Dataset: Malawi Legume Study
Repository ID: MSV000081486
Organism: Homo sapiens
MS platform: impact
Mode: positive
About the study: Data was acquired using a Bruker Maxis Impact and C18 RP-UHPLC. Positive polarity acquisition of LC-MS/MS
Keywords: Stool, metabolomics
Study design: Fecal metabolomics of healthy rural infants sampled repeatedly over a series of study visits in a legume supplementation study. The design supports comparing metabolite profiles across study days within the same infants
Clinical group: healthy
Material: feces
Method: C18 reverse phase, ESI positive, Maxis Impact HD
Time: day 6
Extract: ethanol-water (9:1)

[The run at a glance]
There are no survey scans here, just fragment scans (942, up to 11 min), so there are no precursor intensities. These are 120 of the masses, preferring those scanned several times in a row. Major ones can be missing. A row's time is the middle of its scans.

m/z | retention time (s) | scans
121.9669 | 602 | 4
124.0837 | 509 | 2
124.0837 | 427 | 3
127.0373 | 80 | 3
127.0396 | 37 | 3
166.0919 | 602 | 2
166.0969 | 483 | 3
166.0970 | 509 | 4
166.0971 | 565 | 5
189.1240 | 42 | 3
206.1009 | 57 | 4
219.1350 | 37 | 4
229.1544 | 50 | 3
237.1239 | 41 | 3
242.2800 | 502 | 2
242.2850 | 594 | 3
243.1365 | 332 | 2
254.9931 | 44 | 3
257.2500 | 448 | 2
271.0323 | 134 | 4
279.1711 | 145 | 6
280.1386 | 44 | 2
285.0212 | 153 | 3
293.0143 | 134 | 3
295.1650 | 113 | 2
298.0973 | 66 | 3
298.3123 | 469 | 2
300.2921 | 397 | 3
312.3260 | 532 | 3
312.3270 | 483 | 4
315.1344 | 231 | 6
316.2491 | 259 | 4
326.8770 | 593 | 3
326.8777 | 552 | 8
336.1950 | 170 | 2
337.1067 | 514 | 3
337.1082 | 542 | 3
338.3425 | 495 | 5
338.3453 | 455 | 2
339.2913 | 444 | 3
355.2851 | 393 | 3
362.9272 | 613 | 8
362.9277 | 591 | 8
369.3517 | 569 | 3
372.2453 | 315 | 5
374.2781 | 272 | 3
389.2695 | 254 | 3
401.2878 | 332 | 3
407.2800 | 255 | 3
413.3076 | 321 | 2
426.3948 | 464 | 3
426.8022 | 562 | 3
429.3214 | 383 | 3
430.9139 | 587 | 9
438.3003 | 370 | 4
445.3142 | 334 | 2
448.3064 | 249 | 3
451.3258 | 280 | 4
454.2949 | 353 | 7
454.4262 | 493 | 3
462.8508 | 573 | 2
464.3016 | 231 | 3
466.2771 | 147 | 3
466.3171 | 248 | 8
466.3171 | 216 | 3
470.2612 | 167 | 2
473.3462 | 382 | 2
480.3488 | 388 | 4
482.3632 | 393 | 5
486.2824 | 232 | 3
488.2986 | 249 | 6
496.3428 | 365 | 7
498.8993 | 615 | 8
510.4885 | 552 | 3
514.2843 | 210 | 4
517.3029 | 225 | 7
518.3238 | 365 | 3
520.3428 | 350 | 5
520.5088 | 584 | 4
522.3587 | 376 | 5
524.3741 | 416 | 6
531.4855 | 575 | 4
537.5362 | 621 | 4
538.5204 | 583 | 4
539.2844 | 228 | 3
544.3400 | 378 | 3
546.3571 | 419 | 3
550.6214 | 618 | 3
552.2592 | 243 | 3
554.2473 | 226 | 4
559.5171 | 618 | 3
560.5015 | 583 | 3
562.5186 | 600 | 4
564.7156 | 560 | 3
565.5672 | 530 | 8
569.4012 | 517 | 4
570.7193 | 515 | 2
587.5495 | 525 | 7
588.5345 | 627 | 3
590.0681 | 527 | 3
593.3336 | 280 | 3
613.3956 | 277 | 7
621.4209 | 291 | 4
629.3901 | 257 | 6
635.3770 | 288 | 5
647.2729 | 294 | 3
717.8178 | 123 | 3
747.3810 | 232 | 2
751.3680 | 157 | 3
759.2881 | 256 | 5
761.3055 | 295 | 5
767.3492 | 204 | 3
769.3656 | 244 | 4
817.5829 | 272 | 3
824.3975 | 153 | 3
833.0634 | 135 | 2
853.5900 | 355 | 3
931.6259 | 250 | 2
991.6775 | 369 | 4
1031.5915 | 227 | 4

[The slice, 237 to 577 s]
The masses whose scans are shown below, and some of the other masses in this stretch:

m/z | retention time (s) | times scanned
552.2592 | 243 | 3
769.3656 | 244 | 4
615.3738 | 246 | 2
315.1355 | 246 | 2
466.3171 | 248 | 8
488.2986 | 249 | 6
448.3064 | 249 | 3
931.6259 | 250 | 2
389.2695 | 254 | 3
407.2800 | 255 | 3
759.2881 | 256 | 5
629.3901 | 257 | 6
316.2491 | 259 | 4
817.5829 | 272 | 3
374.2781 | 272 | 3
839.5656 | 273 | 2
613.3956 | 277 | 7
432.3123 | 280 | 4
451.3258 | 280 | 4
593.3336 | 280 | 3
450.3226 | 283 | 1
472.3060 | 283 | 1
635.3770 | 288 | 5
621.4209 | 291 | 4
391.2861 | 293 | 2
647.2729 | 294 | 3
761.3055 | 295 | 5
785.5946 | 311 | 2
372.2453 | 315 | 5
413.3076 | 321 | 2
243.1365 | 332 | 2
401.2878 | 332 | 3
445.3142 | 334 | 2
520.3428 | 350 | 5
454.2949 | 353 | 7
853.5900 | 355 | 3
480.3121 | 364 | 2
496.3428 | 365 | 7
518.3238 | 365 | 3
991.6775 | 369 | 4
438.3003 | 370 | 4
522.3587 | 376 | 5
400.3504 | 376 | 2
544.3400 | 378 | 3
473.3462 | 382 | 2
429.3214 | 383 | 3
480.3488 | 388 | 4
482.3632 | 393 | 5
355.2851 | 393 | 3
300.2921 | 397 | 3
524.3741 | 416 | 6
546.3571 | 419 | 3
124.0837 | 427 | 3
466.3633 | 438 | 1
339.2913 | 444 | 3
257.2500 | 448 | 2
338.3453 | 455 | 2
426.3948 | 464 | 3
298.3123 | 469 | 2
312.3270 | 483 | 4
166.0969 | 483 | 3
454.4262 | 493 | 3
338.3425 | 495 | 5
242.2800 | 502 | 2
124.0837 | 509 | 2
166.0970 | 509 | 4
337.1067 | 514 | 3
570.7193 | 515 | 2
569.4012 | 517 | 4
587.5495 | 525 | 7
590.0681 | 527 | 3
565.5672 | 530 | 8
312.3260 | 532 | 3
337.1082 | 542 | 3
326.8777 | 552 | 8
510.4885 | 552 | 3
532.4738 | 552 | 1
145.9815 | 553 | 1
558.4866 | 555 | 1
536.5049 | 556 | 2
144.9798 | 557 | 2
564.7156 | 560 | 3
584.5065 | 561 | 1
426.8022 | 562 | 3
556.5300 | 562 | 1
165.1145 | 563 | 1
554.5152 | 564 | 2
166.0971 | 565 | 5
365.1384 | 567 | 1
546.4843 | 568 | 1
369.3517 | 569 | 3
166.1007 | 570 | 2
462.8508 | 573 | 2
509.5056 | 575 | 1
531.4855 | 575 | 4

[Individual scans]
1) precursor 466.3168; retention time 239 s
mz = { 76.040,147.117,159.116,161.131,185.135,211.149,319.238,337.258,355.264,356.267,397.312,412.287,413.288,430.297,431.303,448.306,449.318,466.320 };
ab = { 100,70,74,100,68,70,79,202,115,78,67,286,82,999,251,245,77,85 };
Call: Formula C26H43NO6, ion [M+H]+. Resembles glycohyocholic acid (CC(CCC(=O)NCC(=O)O)C1CCC2C3C(O)C(O)C4CC(O)CCC4(C)C3CCC12C) but not peak for peak; possibly an isomer.
Peak assignments: 466.320: C26H44NO6+ (precursor); 448.306: C26H42NO5+ (H2O lost); 430.297: C26H40NO4+ (2 H2O lost); 412.287: C26H38NO3+ (3 H2O lost); 355.264: C24H35O2+; 337.258: C17H37O6+ (C9H7N lost); 76.040: C2H6NO2+

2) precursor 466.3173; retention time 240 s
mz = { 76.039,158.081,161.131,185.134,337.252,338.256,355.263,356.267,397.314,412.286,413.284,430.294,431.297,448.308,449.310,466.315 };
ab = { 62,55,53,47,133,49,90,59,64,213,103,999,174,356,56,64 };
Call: Tentative: glycohyocholic acid (C26H43NO6, [M+H]+), CC(CCC(=O)NCC(=O)O)C1CCC2C3C(O)C(O)C4CC(O)CCC4(C)C3CCC12C, or a close isomer.
Peak assignments: 466.315: C26H44NO6+ (precursor); 448.308: C26H42NO5+ (H2O lost); 430.294: C26H40NO4+ (2 H2O lost); 412.286: C26H38NO3+ (3 H2O lost); 355.263: C24H35O2+; 337.252: C24H33O+; 76.039: C2H6NO2+

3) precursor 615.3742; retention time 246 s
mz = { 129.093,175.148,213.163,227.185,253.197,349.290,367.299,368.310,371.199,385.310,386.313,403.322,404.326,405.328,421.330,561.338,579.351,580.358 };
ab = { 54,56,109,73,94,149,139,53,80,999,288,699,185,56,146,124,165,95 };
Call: C32H55O11+; most likely C32H54O11 as [M+H]+. No structure assigned. Confidence 0.95. Class: Steroids and steroid derivatives.
Peak assignments: 579.351: C32H51O9+ (2 H2O lost); 561.338: C32H49O8+ (3 H2O lost); 421.330: C26H45O4+ (C6H10O7 lost); 403.322: C26H43O3+; 385.310: C26H41O2+; 253.197: C19H25+; 213.163: C16H21+; 175.148: C13H19+

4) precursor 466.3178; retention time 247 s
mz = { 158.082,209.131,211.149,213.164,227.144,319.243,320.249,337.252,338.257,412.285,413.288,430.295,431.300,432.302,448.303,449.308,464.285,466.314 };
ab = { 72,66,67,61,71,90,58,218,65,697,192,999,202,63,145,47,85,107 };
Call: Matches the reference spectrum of glycocholic acid. Formula C26H43NO6, ion [M+H]+, structure CC(CCC(O)=NCC(=O)O)C1CCC2C3C(O)CC4CC(O)CCC4(C)C3CC(O)C12C.
Peak assignments: 466.314: C26H44NO6+ (precursor); 448.303: C26H42NO5+ (H2O lost); 430.295: C26H40NO4+ (2 H2O lost); 412.285: C26H38NO3+ (3 H2O lost); 337.252: C24H33O+; 319.243: C24H31+; 227.144: C16H19O+; 213.164: C16H21+; 211.149: C16H19+; 158.082: C7H12NO3+ (piece *C(C)CCC(O)=NCC(=O)O)

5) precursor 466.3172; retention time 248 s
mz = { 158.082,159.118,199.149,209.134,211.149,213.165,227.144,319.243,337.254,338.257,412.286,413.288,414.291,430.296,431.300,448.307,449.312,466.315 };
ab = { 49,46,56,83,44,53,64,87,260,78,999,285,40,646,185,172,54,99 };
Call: C26H43NO6, seen as [M+H]+. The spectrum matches glycocholic acid, CC(CCC(O)=NCC(=O)O)C1CCC2C3C(O)CC4CC(O)CCC4(C)C3CC(O)C12C (MSI level 2).
Peak assignments: 466.315: C26H44NO6+ (precursor); 448.307: C26H42NO5+ (H2O lost); 430.296: C26H40NO4+ (2 H2O lost); 412.286: C26H38NO3+ (3 H2O lost); 337.254: C24H33O+; 319.243: C24H31+; 227.144: C16H19O+; 213.165: C16H21+; 211.149: C16H19+; 209.134: C16H17+; 199.149: C15H19+; 159.118: C12H15+; 158.082: C7H12NO3+ (piece *C(C)CCC(O)=NCC(=O)O)

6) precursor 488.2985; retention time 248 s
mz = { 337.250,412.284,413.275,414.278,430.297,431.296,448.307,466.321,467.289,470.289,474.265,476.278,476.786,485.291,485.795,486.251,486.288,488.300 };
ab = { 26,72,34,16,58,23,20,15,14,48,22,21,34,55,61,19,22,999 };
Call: Appears at about the same time as scan 4, and together they fit one molecule, C26H43NO6, as [M+H]+ there and [M+Na]+ here. [M+Na]+ of C26H43NO6: glycocholic acid, CC(CCC(=O)NCC(=O)O)C1CCC2C3C(O)CC4CC(O)CCC4(C)C3CC(O)C12C, or an isomer much like it. Confidence 0.92.
Candidates for C26H43NO6 [M+Na]+, with the chance of each: glycocholic acid, CC(CCC(=O)NCC(=O)O)C1CCC2C3C(O)CC4CC(O)CCC4(C)C3CC(O)C12C: 27%; CC(CCC(=O)NCC(=O)O)C1CCC2C3(O)CCC4CC(O)CCC4(C)C3CC(O)C12C: 7%; other: 66%
Peak assignments: 488.300: C26H43NNaO6+ (precursor); 470.289: C26H41NNaO5+ (H2O lost); 430.297: C26H40NO4+

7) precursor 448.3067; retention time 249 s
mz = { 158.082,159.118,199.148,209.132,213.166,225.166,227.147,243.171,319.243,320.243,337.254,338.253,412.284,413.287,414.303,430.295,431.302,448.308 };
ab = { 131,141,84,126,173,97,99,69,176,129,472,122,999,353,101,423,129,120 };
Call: Comes out with scan 4, and together they fit one molecule, C26H43NO6, as [M+H]+ there and [M+H-H2O]+ here. That would make the ion C26H42NO5+.
Peak assignments: 448.308: C26H42NO5+ (precursor); 430.295: C26H40NO4+ (H2O lost); 412.284: C26H38NO3+ (2 H2O lost); 337.254: C24H33O+; 320.243: C16H34NO5+ (C10H8 lost); 319.243: C24H31+; 209.132: C16H17+; 199.148: C15H19+; 159.118: C12H15+; 158.082: C7H12NO3+

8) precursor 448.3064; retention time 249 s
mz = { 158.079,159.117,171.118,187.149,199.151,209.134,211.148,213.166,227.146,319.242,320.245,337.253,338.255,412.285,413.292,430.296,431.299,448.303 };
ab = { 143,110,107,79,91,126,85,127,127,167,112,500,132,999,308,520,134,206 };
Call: Appears at about the same time as scan 4, and together they fit one molecule, C26H43NO6, as [M+H]+ there and [M+H-H2O]+ here. So this ion is probably C26H42NO5+.
Peak assignments: 448.303: C26H42NO5+ (precursor); 430.296: C26H40NO4+ (H2O lost); 412.285: C26H38NO3+ (2 H2O lost); 337.253: C24H33O+; 320.245: C16H34NO5+ (C10H8 lost); 319.242: C24H31+; 211.148: C16H19+; 209.134: C16H17+; 187.149: C14H19+; 171.118: C13H15+; 159.117: C12H15+

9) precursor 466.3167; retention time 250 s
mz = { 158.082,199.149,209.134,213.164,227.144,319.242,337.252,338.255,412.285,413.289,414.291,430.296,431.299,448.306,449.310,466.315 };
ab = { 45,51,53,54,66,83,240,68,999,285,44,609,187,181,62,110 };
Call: C26H43NO6, seen as [M+H]+. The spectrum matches glycocholic acid, CC(CCC(O)=NCC(=O)O)C1CCC2C3C(O)CC4CC(O)CCC4(C)C3CC(O)C12C (MSI level 2).
Peak assignments: 466.315: C26H44NO6+ (precursor); 448.306: C26H42NO5+ (H2O lost); 430.296: C26H40NO4+ (2 H2O lost); 412.285: C26H38NO3+ (3 H2O lost); 337.252: C24H33O+; 319.242: C24H31+; 227.144: C16H19O+; 213.164: C16H21+; 209.134: C16H17+; 199.149: C15H19+; 158.082: C7H12NO3+ (piece *C(C)CCC(O)=NCC(=O)O)

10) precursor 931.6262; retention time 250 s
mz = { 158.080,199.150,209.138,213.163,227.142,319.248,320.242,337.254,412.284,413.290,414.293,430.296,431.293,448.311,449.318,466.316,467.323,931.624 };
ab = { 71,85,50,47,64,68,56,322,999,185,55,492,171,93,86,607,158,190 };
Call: Elutes with scan 4, and the two masses fit one molecule, C26H43NO6, as [M+H]+ there and [2M+H]+ here. So this ion is probably C52H87N2O12+.
Peak assignments: 931.624: C52H87N2O12+ (precursor); 467.323: C23H47O9+; 466.316: C26H44NO6+; 430.296: C26H40NO4+; 413.290: C23H41O6+; 412.284: C26H38NO3+; 337.254: C24H33O+; 320.242: C16H34NO5+; 319.248: C17H35O5+; 227.142: C16H19O+; 213.163: C16H21+; 209.138: C9H21O5+; 158.080: C7H12NO3+

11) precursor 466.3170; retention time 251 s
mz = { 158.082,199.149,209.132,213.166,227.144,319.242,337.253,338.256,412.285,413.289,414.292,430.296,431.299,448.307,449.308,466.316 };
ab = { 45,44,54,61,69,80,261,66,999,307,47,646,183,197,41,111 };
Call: [M+H]+ of glycocholic acid (C26H43NO6); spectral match. CC(CCC(O)=NCC(=O)O)C1CCC2C3C(O)CC4CC(O)CCC4(C)C3CC(O)C12C.
Peak assignments: 466.316: C26H44NO6+ (precursor); 448.307: C26H42NO5+ (H2O lost); 430.296: C26H40NO4+ (2 H2O lost); 412.285: C26H38NO3+ (3 H2O lost); 337.253: C24H33O+; 319.242: C24H31+; 227.144: C16H19O+; 209.132: C16H17+; 199.149: C15H19+; 158.082: C7H12NO3+ (piece *C(C)CCC(O)=NCC(=O)O)

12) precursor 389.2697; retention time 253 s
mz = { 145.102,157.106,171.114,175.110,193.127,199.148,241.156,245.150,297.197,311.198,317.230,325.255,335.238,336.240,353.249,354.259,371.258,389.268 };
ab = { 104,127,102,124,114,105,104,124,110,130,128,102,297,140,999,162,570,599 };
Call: The ion is C24H37O4+. Confidence 1.00.
Candidates, with the chance of each: 3,12-Diketocholanic acid, CC(CCC(=O)O)C1CCC2C3CCC4CC(=O)CCC4(C)C3CC(=O)C12C as [M+H]+: 11%; CC(CCC(=O)O)C1CCC2C3C(O)C(O)C4CC(O)CCC4(C)C3CC(O)C12C as [M+H-2H2O]+: 7%; 7-Ketodeoxycholic acid, CC(CCC(=O)O)C1CCC2C3C(=O)CC4CC(O)CCC4(C)C3CC(O)C12C as [M+H-H2O]+: 3%; other: 79%
Peak assignments: 389.268: C24H37O4+ (precursor); 371.258: C24H35O3+ (H2O lost); 353.249: C24H33O2+ (2 H2O lost); 335.238: C24H31O+ (3 H2O lost); 325.255: C23H33O+ (CH2O2 + H2O lost); 199.148: C15H19+ (C9H18O4 lost); 145.102: C11H13+

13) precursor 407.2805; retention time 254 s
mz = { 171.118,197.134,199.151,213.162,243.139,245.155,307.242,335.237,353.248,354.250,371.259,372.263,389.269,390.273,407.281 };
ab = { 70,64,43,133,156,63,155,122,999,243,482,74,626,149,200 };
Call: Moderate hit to 3-alpha-7-beta-12-keto, CC(CCC(=O)O)C1CCC2C3C(O)CC4CC(O)CCC4(C)C3CC(=O)C12C; C24H38O5 as [M+H]+. The formula is firmer than the structure. The spectrum does not separate it from 7-Ketodeoxycholic acid (CC(CCC(=O)O)C1CCC2C3C(=O)CC4CC(O)CCC4(C)C3CC(O)C12C).
Peak assignments: 407.281: C24H39O5+ (precursor); 389.269: C24H37O4+ (H2O lost); 371.259: C24H35O3+ (2 H2O lost); 353.248: C24H33O2+ (3 H2O lost); 335.237: C24H31O+; 307.242: C23H31+; 245.155: C16H21O2+ (C8H18O3 lost); 213.162: C16H21+ (C8H18O5 lost); 197.134: C15H17+; 171.118: C13H15+

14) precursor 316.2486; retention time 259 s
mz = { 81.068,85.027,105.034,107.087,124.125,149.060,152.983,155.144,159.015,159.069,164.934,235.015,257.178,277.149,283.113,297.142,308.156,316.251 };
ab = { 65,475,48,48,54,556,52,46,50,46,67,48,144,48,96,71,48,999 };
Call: The ion is C17H34NO4+. Confidence 0.98.
Peak assignments: 316.251: C17H34NO4+ (precursor); 155.144: C10H19O+ (C7H15NO3 lost); 149.060: C9H9O2+; 105.034: C7H5O+; 85.027: C4H5O2+

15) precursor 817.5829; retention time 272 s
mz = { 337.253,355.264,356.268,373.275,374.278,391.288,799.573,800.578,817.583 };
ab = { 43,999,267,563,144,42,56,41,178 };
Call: The ion is C48H81O10+. Confidence 1.00.
Peak assignments: 817.583: C48H81O10+ (precursor); 799.573: C48H79O9+ (H2O lost); 373.275: C24H37O3+; 355.264: C24H35O2+; 337.253: C24H33O+

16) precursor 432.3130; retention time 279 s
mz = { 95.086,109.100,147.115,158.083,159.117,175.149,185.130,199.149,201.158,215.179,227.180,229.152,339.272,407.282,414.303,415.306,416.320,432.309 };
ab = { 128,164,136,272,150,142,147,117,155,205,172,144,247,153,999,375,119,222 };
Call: The ion is C26H42NO4+. Confidence 0.99.
Peak assignments: 432.309: C26H42NO4+ (precursor); 414.303: C26H40NO3+ (H2O lost); 227.180: C17H23+; 215.179: C16H23+; 199.149: C15H19+; 175.149: C13H19+; 159.117: C12H15+; 109.100: C8H13+; 95.086: C7H11+

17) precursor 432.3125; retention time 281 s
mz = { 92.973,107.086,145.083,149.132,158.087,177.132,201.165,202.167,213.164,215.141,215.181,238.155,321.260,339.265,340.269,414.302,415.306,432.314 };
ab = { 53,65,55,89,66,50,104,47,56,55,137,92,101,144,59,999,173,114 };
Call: [M+H-H2O]+ of C26H43NO5: glycodeoxycholic acid, CC(CCC(=O)NCC(=O)O)C1CCC2C3CCC4CC(O)CCC4(C)C3CC(O)C12C, or an isomer much like it. Confidence 0.93. Class: Steroids and steroid derivatives.
Candidates for C26H43NO5 [M+H-H2O]+, with the chance of each: glycodeoxycholic acid, CC(CCC(=O)NCC(=O)O)C1CCC2C3CCC4CC(O)CCC4(C)C3CC(O)C12C: 48%; Glycohyodeoxycholic acid, CC(CCC(=O)NCC(=O)O)C1CCC2C3CC(O)C4CC(O)CCC4(C)C3CCC12C: 8%; Glycoursodeoxycholic acid, CC(CCC(=O)NCC(=O)O)C1CCC2C3C(O)CC4CC(O)CCC4(C)C3CCC12C: 5%; other: 39%
Peak assignments: 432.314: C26H42NO4+ (precursor); 414.302: C26H40NO3+ (H2O lost); 321.260: C24H33+; 215.181: C16H23+; 213.164: C16H21+; 201.165: C15H21+; 149.132: C11H17+; 107.086: C8H11+

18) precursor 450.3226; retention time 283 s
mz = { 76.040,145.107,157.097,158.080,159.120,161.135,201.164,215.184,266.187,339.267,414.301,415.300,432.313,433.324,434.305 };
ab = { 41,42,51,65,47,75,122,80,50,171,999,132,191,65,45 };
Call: Comes out with scan 17, and together they fit one molecule, C26H43NO5, as [M+H-H2O]+ there and [M+H]+ here. Going by this scan only: [M+H]+ of C26H43NO5: Glycoursodeoxycholic acid, CC(CCC(=O)NCC(=O)O)C1CCC2C3C(O)CC4CC(O)CCC4(C)C3CCC12C, or an isomer much like it. Confidence 0.90.
Peak assignments: 432.313: C26H42NO4+ (H2O lost); 414.301: C26H40NO3+ (2 H2O lost); 339.267: C24H35O+; 201.164: C15H21+; 158.080: C7H12NO3+; 76.040: C2H6NO2+

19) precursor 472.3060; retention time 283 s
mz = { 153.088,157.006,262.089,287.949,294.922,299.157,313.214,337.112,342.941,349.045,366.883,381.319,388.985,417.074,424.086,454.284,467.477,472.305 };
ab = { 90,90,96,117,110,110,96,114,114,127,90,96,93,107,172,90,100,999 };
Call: The ion is C26H43NNaO5+. Another ion of the same compound would help confirm this.

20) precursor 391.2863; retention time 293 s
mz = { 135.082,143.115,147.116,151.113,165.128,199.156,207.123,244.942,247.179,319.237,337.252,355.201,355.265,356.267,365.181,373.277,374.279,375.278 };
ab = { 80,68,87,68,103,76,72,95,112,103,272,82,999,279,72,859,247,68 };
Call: The ion is C24H39O4+. Confidence 0.99.
Peak assignments: 373.277: C24H37O3+ (H2O lost); 355.265: C24H35O2+ (2 H2O lost); 337.252: C24H33O+ (3 H2O lost); 165.128: C11H17O+; 151.113: C10H15O+; 147.116: C11H15+; 135.082: C9H11O+

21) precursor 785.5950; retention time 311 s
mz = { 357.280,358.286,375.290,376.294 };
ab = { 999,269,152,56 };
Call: The ion is C48H81O8+. Confidence 1.00.
Peak assignments: 375.290: C24H39O3+; 357.280: C24H37O2+

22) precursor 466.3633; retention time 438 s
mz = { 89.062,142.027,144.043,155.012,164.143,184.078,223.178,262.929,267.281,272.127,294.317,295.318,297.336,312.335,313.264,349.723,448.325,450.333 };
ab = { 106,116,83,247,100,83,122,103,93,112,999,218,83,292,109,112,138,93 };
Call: Candidate ion formulas, none certain: C26H48N3O4+, score 0.12.

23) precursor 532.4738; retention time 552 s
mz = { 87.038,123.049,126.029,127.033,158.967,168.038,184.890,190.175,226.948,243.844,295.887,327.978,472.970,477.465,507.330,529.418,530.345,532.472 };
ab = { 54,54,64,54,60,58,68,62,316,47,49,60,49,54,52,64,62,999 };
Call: Ion formula probably C32H63NNaO3+. Another ion of the same compound would help confirm this.

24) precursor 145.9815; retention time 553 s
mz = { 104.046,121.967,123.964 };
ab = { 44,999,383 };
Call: Likely inorganic or metal-containing ion. Confidence 0.80.

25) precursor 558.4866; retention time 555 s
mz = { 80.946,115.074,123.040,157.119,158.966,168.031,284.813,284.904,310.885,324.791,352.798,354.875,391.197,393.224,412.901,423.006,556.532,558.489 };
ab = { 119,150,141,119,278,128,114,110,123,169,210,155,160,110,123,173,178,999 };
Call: The ion is C34H65NNaO3+. Another ion of the same compound would help confirm this. Much of the strong signal is not assigned to this ion.

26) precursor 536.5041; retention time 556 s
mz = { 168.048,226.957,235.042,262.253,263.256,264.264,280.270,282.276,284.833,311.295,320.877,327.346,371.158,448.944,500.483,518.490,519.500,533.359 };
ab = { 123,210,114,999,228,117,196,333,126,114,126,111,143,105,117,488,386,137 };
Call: C34H66NO3+; most likely C34H65NO3 as [M+H]+. No structure assigned. Confidence 0.83.
Peak assignments: 518.490: C34H64NO2+ (H2O lost); 500.483: C34H62NO+ (2 H2O lost); 311.295: C20H39O2+; 262.253: C18H32N+

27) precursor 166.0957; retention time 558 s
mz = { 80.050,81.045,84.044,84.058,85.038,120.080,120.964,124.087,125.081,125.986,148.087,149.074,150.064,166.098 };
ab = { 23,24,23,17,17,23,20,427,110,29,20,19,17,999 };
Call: C8H12N3O+; most likely C8H11N3O as [M+H]+. No structure assigned. Confidence 0.82.
Candidates for C8H11N3O [M+H]+, with the chance of each: CC(=O)Nc1ccc(C)c(N)n1 (in silico): 8%; CC(=O)Nc1cc(C)cc(N)n1 (in silico): 4%; CC(=O)Nc1nc(N)ccc1C (in silico): 3%; other: 85%
Peak assignments: 166.098: C8H12N3O+ (precursor); 148.087: C8H10N3+ (H2O lost); 124.087: C6H10N3+ (C2H2O lost); 84.044: C4H6NO+ (C4H6N2 lost); 81.045: C4H5N2+ (C4H7NO lost); 80.050: C5H6N+ (C3H6N2O lost)

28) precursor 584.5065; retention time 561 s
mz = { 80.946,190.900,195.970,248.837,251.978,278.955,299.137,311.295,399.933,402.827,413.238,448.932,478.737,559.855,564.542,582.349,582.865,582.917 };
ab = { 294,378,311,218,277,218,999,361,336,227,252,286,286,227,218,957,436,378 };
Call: Ion formula probably C36H67NNaO3+. Another ion of the same compound would help confirm this. Much of the strong signal is not assigned to this ion.

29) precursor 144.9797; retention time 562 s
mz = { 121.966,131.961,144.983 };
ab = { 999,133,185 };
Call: Likely inorganic or metal-containing ion. Confidence 0.80.

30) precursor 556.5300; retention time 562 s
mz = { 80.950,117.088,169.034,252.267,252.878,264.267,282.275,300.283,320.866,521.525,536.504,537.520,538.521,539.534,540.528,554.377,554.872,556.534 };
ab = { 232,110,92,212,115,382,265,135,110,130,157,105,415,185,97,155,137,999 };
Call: The ion is C34H70NO4+.

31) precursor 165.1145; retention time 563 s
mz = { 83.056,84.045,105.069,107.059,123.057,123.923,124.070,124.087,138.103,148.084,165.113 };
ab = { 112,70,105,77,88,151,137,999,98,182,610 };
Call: Ion formula probably C8H13N4+. A better scan would help confirm this. Confidence 0.85.
Peak assignments: 165.113: C8H13N4+ (precursor); 138.103: C7H12N3+ (HCN lost); 124.087: C6H10N3+ (C2H3N lost)

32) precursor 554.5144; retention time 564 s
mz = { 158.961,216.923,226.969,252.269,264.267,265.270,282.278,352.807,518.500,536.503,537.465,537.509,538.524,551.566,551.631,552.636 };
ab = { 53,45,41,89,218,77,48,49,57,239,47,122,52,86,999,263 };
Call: The ion is C34H68NO4+. Much of the strong signal is not assigned to this ion.

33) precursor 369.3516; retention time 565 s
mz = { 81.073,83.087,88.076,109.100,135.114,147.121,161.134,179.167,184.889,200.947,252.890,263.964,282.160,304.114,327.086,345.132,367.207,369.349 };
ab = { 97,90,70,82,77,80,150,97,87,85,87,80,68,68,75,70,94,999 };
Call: Ion formula probably C27H45+. A better scan would help confirm this.

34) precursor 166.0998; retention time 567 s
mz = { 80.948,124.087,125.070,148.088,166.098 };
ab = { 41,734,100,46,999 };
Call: C8H12N3O+; most likely C8H11N3O as [M+H]+. No structure assigned. Confidence 0.79.
Candidates for C8H11N3O [M+H]+, with the chance of each: CC(=O)Nc1ccc(C)c(N)n1 (in silico): 8%; N-(2,4-diaminophenyl)acetamide, CC(=O)Nc1ccc(N)cc1N: 8%; CC(=O)Nc1nc(N)ccc1C (in silico): 4%; CC(=O)Nc1cc(C)cc(N)n1 (in silico): 4%; other: 76%
Peak assignments: 166.098: C8H12N3O+ (precursor); 148.088: C8H10N3+ (H2O lost); 125.070: C6H9N2O+ (C2H3N lost); 124.087: C6H10N3+ (C2H2O lost)

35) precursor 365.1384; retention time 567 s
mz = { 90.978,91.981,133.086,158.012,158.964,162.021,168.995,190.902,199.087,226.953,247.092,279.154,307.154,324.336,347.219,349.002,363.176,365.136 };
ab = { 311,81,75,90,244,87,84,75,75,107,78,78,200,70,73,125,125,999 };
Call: Ion formula probably C20H22NaO5+. A better scan would help confirm this.

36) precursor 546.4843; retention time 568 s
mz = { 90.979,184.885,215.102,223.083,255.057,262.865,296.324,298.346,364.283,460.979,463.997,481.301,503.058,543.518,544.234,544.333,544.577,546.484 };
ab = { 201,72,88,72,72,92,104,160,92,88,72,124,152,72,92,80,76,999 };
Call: The ion is C33H65NNaO3+. Another ion of the same compound would help confirm this.

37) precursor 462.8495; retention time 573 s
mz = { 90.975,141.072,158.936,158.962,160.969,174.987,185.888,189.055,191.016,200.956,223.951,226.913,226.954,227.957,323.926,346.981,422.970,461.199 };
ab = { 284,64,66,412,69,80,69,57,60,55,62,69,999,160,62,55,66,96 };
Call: Likely inorganic or metal-containing ion. A better scan would help confirm this. Confidence 0.52.

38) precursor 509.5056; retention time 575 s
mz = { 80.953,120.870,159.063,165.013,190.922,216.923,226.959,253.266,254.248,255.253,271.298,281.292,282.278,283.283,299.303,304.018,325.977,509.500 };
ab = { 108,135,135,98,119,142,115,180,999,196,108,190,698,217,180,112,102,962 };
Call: C32H65N2O2+; most likely C32H64N2O2 as [M+H]+. No structure assigned. Confidence 0.85. Class: Fatty Acyls. A better scan would help confirm this.
Candidates for C32H64N2O2 [M+H]+, with the chance of each: N-[2-(tetradecanoylamino)ethyl]hexadecanamide, CCCCCCCCCCCCCCCC(=O)NCCNC(=O)CCCCCCCCCCCCC: 41%; other: 59%
Peak assignments: 509.500: C32H65N2O2+ (precursor); 282.278: C18H36NO+; 271.298: C18H39O+; 254.248: C16H32NO+; 253.266: C16H33N2+

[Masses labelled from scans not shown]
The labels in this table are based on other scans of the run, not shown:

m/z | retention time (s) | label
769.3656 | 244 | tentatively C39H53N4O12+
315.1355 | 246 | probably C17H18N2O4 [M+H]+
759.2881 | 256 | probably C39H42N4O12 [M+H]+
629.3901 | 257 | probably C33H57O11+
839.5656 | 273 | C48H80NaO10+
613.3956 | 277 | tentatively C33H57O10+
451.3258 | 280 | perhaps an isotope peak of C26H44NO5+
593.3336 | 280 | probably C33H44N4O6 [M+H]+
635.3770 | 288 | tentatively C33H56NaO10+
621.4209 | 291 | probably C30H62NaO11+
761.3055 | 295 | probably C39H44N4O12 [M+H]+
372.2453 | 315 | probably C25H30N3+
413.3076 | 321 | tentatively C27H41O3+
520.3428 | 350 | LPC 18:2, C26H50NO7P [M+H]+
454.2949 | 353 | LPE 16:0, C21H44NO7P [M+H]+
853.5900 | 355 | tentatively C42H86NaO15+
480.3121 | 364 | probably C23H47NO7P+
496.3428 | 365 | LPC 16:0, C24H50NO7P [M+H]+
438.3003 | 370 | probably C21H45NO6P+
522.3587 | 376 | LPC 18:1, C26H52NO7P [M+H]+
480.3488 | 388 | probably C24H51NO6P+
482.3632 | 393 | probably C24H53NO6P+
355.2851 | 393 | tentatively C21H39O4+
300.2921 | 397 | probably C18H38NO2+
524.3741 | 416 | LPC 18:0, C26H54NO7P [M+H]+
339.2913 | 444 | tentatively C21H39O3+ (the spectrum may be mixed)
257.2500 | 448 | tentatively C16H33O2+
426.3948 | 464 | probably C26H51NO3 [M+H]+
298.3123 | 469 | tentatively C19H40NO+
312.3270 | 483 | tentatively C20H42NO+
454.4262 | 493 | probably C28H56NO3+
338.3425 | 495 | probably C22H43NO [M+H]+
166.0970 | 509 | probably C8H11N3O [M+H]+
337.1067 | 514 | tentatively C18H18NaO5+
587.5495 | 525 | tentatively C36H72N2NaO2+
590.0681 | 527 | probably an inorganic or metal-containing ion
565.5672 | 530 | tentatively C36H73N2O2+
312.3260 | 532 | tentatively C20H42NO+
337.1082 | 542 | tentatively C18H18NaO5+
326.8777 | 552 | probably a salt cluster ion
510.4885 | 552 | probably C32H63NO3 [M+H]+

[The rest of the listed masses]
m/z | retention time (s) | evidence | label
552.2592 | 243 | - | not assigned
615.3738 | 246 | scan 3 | probably C32H54O11 [M+H]+
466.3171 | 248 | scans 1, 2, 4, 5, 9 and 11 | putatively glycocholic acid, C26H43NO6 [M+H]+
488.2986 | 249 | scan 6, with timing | probably [M+Na]+ of the molecule that gives 466.3171 (putatively glycocholic acid)
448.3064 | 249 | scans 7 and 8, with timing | probably [M+H-H2O]+ of the molecule that gives 466.3171 (putatively glycocholic acid)
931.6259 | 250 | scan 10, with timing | probably [2M+H]+ of the molecule that gives 466.3171 (putatively glycocholic acid)
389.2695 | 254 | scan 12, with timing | probably [M+H-H2O]+ of the molecule that gives 407.2800 (tentatively 3-alpha-7-beta-12-keto or an isomer)
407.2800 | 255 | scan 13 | tentatively 3-alpha-7-beta-12-keto or an isomer, C24H38O5 [M+H]+
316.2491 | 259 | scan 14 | C17H34NO4+
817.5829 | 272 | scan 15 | C48H81O10+
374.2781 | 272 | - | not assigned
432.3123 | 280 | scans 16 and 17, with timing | glycodeoxycholic acid or an isomer, C26H43NO5 [M+H-H2O]+, though it may just be [M+H-H2O]+ of the molecule that gives 450.3226 (Glycoursodeoxycholic acid or an isomer)
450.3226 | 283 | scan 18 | Glycoursodeoxycholic acid or an isomer, C26H43NO5 [M+H]+
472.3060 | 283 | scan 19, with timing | probably [M+Na]+ of the molecule that gives 450.3226 (Glycoursodeoxycholic acid or an isomer)
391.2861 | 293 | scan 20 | C24H39O4+
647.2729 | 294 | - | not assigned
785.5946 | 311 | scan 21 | C48H81O8+
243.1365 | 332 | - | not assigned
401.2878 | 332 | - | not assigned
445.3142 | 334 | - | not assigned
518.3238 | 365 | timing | probably [M+Na]+ of the molecule that gives 496.3428 (LPC 16:0)
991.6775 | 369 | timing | probably [2M+H]+ of the molecule that gives 496.3428 (LPC 16:0)
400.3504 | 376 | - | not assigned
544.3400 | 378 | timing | probably [M+Na]+ of the molecule that gives 522.3587 (LPC 18:1)
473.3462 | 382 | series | likely an ethoxylated polymer, one of a series 44.026 Da apart in neutral mass
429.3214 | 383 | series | likely an ethoxylated polymer, one of a series 44.026 Da apart in neutral mass
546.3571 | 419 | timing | probably [M+Na]+ of the molecule that gives 524.3741 (LPC 18:0)
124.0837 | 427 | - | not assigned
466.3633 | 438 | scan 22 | not assigned
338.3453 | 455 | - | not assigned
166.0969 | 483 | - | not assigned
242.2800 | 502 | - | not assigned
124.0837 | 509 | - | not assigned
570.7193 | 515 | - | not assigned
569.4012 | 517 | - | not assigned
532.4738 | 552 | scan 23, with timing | probably [M+Na]+ of the molecule that gives 510.4885 (C32H63NO3)
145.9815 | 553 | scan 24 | probably an inorganic or metal-containing ion
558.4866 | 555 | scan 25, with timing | probably [M+Na]+ of the molecule that gives 536.5049 (C34H65NO3)
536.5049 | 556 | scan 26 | probably C34H65NO3 [M+H]+
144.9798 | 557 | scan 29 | probably an inorganic or metal-containing ion
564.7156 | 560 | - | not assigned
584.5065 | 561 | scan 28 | tentatively C36H67NNaO3+ (the spectrum may be mixed)
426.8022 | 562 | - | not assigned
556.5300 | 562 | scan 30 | probably C34H70NO4+
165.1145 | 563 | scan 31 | tentatively C8H13N4+
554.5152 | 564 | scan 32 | probably C34H68NO4+ (the spectrum may be mixed)
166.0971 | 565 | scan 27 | probably C8H11N3O [M+H]+
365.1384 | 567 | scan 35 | tentatively C20H22NaO5+
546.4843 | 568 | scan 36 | probably C33H65NNaO3+
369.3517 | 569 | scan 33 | tentatively C27H45+
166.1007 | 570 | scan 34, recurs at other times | probably C8H11N3O [M+H]+ (perhaps background, or a peak's tail)
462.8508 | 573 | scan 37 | probably an inorganic or metal-containing ion
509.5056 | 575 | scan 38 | probably C32H64N2O2 [M+H]+
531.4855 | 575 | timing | probably [M+Na]+ of the molecule that gives 509.5056 (C32H64N2O2)

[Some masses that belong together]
- At 248 s, 4 masses probably come from one molecule, putatively glycocholic acid (C26H43NO6): 466.3171 [M+H]+, 488.2986 [M+Na]+, 448.3064 [M+H-H2O]+ and 931.6259 [2M+H]+.
- At 255 s, 2 masses probably come from one molecule, tentatively 3-alpha-7-beta-12-keto or an isomer (C24H38O5): 407.2800 [M+H]+ and 389.2695 [M+H-H2O]+.
- At 283 s, 2 masses probably come from one molecule, Glycoursodeoxycholic acid or an isomer (C26H43NO5): 450.3226 [M+H]+ and 472.3060 [M+Na]+.
- At 365 s, 3 masses probably come from one molecule, LPC 16:0 (C24H50NO7P): 496.3428 [M+H]+, 518.3238 [M+Na]+ and 991.6775 [2M+H]+.
- At 376 s, 2 masses probably come from one molecule, LPC 18:1 (C26H52NO7P): 522.3587 [M+H]+ and 544.3400 [M+Na]+.
- At 416 s, 2 masses probably come from one molecule, LPC 18:0 (C26H54NO7P): 524.3741 [M+H]+ and 546.3571 [M+Na]+.
- At 552 s, 2 masses probably come from one molecule, C32H63NO3: 510.4885 [M+H]+ and 532.4738 [M+Na]+.
- At 556 s, 2 masses probably come from one molecule, C34H65NO3: 536.5049 [M+H]+ and 558.4866 [M+Na]+.
- At 575 s, 2 masses probably come from one molecule, C32H64N2O2: 509.5056 [M+H]+ and 531.4855 [M+Na]+.